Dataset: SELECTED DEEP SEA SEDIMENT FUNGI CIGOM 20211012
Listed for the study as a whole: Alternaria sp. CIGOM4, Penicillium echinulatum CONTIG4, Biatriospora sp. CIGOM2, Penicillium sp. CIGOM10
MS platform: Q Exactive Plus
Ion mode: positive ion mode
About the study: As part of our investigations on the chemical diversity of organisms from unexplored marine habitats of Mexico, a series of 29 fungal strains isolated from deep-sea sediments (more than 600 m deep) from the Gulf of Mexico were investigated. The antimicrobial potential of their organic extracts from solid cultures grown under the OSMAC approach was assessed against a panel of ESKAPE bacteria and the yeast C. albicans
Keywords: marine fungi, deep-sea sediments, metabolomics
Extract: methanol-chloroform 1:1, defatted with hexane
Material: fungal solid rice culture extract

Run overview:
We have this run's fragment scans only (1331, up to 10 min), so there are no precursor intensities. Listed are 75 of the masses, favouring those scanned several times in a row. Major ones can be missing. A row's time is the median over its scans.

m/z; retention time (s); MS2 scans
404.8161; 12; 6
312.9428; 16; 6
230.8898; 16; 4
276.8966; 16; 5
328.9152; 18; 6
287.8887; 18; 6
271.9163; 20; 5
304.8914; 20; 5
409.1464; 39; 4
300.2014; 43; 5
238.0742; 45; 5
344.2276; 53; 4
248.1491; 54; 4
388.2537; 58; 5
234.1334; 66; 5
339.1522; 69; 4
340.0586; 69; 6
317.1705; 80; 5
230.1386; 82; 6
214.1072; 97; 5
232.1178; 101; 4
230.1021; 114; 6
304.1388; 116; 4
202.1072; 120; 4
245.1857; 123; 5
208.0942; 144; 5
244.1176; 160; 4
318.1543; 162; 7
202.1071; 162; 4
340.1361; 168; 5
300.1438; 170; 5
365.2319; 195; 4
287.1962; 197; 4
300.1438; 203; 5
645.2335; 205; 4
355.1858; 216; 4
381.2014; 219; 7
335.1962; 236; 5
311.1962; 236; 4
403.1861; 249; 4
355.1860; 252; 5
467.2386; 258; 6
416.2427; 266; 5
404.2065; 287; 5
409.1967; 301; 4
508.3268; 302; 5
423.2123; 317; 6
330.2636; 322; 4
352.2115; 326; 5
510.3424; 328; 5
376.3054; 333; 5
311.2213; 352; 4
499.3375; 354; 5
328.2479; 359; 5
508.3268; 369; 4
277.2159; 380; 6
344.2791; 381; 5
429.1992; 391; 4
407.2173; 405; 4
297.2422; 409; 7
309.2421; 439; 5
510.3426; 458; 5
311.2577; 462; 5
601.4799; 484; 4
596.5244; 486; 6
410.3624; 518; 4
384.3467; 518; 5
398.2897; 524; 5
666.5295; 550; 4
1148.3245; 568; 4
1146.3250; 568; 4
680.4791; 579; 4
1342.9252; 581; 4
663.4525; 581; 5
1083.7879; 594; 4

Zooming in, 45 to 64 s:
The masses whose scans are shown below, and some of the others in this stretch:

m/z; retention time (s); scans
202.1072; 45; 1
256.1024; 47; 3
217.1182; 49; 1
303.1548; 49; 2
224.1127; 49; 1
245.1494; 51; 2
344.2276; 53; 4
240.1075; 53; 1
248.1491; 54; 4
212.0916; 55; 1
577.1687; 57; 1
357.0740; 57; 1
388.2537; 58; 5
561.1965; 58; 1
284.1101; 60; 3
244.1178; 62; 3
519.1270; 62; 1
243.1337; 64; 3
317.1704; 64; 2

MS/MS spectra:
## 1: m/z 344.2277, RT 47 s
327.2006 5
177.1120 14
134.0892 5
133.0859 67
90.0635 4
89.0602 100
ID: [M+NH4]+ of C14H30O8: heptaethylene glycol, OCCOCCOCCOCCOCCOCCOCCO.
Fragment ions:
m/z 177.1120 C8H17O4+
m/z 133.0859 C6H13O3+
m/z 89.0602 C4H9O2+
Chance of each structure for C14H30O8 [M+NH4]+:
heptaethylene glycol, OCCOCCOCCOCCOCCOCCOCCO, p=96%
other, p=4%

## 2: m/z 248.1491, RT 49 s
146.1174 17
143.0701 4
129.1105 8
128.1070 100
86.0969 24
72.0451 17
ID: Likely formula C11H21NO5 ([M+H]+, ion C11H22NO5+).
Fragment ions:
m/z 146.1174 C7H16NO2+
m/z 143.0701 C7H11O3+
m/z 128.1070 C7H14NO+
m/z 86.0969 C5H12N+
m/z 72.0451 C3H6NO+

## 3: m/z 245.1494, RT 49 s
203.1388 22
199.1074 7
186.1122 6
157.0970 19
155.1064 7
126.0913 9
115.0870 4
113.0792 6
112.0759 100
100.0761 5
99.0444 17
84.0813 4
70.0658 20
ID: Likely formula C11H20N2O4 ([M+H]+, ion C11H21N2O4+). Class: Carboxylic acids and derivatives.
Fragment ions:
m/z 203.1388 C9H19N2O3+ (loss of C2H2O)
m/z 199.1074 C9H15N2O3+ (loss of C2H6O)
m/z 186.1122 C9H16NO3+ (loss of C2H5NO)
m/z 157.0970 C7H13N2O2+ (loss of C4H8O2)
m/z 155.1064 C9H15O2+ (loss of C2H6N2O2)
m/z 126.0913 C7H12NO+
m/z 115.0870 C5H11N2O+
m/z 112.0759 C6H10NO+
m/z 100.0761 C5H10NO+
m/z 99.0444 C5H7O2+
m/z 84.0813 C5H10N+
m/z 70.0658 C4H8N+
Chance of each structure for C11H20N2O4 [M+H]+:
CCOC(=O)C(CCCNC(C)=O)NC(C)=O (in silico), p=13%
CCCC(=O)NCCCC(NC(C)=O)C(=O)O, p=7%
CCCC(=O)NC(CCCNC(C)=O)C(=O)O (in silico), p=3%
other, p=77%

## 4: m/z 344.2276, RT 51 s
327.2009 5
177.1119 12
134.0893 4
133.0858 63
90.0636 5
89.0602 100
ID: [M+NH4]+ of C14H30O8: heptaethylene glycol, OCCOCCOCCOCCOCCOCCOCCO. Class: Organooxygen compounds.
Fragment ions:
m/z 177.1119 C8H17O4+
m/z 133.0858 C6H13O3+
m/z 89.0602 C4H9O2+
Chance of each structure for C14H30O8 [M+NH4]+:
heptaethylene glycol, OCCOCCOCCOCCOCCOCCOCCO, p=96%
other, p=4%

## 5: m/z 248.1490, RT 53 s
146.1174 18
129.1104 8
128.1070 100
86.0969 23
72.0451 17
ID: Likely formula C11H21NO5 ([M+H]+, ion C11H22NO5+).
Fragment ions:
m/z 146.1174 C7H16NO2+
m/z 128.1070 C7H14NO+
m/z 86.0969 C5H12N+
m/z 72.0451 C3H6NO+

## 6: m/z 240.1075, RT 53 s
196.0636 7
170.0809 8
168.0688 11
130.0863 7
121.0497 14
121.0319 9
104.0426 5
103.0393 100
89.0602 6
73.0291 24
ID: Likely formula C8H14O7 ([M+NH4]+, ion C8H18NO7+).
Fragment ions:
m/z 121.0497 C4H9O4+
m/z 103.0393 C4H7O3+
m/z 89.0602 C4H9O2+
m/z 73.0291 C3H5O2+
Chance of each structure for C8H14O7 [M+NH4]+:
acetyloxymethoxymethoxymethoxymethyl acetate, CC(=O)OCOCOCOCOC(C)=O, p=26%
O=C(CCO)OCOCOC(=O)CCO (in silico), p=3%
O=CC(OCCO)OC(C=O)OCCO, p=3%
other, p=68%

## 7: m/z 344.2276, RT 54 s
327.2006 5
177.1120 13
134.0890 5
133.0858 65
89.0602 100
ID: [M+NH4]+ of C14H30O8: heptaethylene glycol, OCCOCCOCCOCCOCCOCCOCCO.
Fragment ions:
m/z 177.1120 C8H17O4+
m/z 133.0858 C6H13O3+
m/z 89.0602 C4H9O2+
Chance of each structure for C14H30O8 [M+NH4]+:
heptaethylene glycol, OCCOCCOCCOCCOCCOCCOCCO, p=95%
other, p=5%

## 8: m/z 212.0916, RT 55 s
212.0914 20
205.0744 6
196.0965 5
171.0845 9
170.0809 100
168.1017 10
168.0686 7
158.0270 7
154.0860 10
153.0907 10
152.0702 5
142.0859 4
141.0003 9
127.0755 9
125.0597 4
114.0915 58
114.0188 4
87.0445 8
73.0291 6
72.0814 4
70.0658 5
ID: Likely formula C10H13NO4 ([M+H]+, ion C10H14NO4+).
Fragment ions:
m/z 212.0914 C10H14NO4+ (precursor)
m/z 170.0809 C8H12NO3+ (loss of C2H2O)
m/z 168.1017 C9H14NO2+ (loss of CO2)
m/z 154.0860 C8H12NO2+ (loss of C2H2O2)
m/z 153.0907 C9H13O2+ (loss of CHNO2)
m/z 152.0702 C8H10NO2+ (loss of C2H4O2)
m/z 142.0859 C7H12NO2+ (loss of C3H2O2)
m/z 127.0755 C7H11O2+ (loss of C3H3NO2)
m/z 125.0597 C7H9O2+ (loss of C3H5NO2)
m/z 114.0915 C6H12NO+ (loss of C4H2O3)
m/z 114.0188 C4H4NO3+ (loss of C6H10O)
m/z 87.0445 C4H7O2+
m/z 73.0291 C3H5O2+
m/z 72.0814 C4H10N+
m/z 70.0658 C4H8N+

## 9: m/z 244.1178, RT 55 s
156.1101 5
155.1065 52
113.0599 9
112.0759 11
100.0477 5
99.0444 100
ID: Likely formula C11H17NO5 ([M+H]+, ion C11H18NO5+).
Fragment ions:
m/z 155.1065 C9H15O2+ (loss of C2H3NO3)
m/z 113.0599 C6H9O2+
m/z 112.0759 C6H10NO+
m/z 99.0444 C5H7O2+

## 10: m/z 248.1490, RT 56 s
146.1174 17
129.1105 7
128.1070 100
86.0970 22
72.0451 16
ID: Likely formula C11H21NO5 ([M+H]+, ion C11H22NO5+). Class: Carboxylic acids and derivatives.
Fragment ions:
m/z 146.1174 C7H16NO2+
m/z 128.1070 C7H14NO+
m/z 86.0970 C5H12N+
m/z 72.0451 C3H6NO+

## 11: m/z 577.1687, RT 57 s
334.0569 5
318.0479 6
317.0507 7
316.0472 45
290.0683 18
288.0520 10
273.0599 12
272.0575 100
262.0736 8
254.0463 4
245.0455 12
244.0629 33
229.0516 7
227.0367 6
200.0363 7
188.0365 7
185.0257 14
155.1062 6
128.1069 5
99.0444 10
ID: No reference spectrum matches. Formula: undetermined. By mass alone: 128.1069 C7H14NO+, 99.0444 C5H7O2+.

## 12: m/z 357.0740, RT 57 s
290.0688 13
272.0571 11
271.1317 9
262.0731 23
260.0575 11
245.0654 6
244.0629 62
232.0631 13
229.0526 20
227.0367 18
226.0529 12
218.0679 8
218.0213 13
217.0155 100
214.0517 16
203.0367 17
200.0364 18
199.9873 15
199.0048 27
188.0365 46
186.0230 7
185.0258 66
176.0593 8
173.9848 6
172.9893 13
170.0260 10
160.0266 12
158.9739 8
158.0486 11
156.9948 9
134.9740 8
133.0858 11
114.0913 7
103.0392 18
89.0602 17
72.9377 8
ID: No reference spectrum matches. Formula: undetermined. By mass alone: 133.0858 C6H13O3+, 114.0913 C6H12NO+, 103.0392 C4H7O3+, 89.0602 C4H9O2+. Possible markers: 89.0602 (polyethylene glycol unit).

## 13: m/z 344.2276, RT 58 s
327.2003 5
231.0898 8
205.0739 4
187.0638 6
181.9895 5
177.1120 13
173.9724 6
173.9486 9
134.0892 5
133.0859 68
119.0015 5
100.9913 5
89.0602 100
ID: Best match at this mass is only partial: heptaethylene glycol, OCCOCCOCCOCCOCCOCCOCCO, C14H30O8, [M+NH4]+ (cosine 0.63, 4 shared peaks). Formula: undetermined. By mass alone: 133.0859 C6H13O3+, 89.0602 C4H9O2+. Possible markers: 133.0859 (polyethylene glycol unit), 89.0602 (polyethylene glycol unit).

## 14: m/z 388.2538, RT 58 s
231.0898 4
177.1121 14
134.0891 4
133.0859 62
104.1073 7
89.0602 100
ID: [M+NH4]+ of C16H34O9, probably Octaethylene glycol, OCCOCCOCCOCCOCCOCCOCCOCCO.
Fragment ions:
m/z 177.1121 C8H17O4+
m/z 133.0859 C6H13O3+
m/z 89.0602 C4H9O2+
Chance of each structure for C16H34O9 [M+NH4]+:
Octaethylene glycol, OCCOCCOCCOCCOCCOCCOCCOCCO, p=89%
other, p=11%

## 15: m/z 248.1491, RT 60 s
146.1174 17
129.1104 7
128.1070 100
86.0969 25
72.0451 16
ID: Likely formula C11H21NO5 ([M+H]+, ion C11H22NO5+).
Fragment ions:
m/z 146.1174 C7H16NO2+
m/z 128.1070 C7H14NO+
m/z 86.0969 C5H12N+
m/z 72.0451 C3H6NO+

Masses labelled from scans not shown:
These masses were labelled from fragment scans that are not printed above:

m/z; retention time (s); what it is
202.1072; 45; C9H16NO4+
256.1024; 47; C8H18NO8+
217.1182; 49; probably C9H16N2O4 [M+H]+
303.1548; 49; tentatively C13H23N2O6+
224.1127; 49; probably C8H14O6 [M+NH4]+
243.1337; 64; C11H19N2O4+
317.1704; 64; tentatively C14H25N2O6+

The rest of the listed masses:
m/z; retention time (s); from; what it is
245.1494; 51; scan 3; probably C11H20N2O4 [M+H]+
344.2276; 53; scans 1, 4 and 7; heptaethylene glycol, C14H30O8 [M+NH4]+, usually a lab contaminant
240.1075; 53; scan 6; probably C8H14O7 [M+NH4]+
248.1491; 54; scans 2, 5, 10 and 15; probably C11H21NO5 [M+H]+
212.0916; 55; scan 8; probably C10H13NO4 [M+H]+
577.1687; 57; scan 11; no label
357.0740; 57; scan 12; no label
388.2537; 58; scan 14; likely Octaethylene glycol, C16H34O9 [M+NH4]+, usually a lab contaminant
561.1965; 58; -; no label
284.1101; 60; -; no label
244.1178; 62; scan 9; probably C11H17NO5 [M+H]+
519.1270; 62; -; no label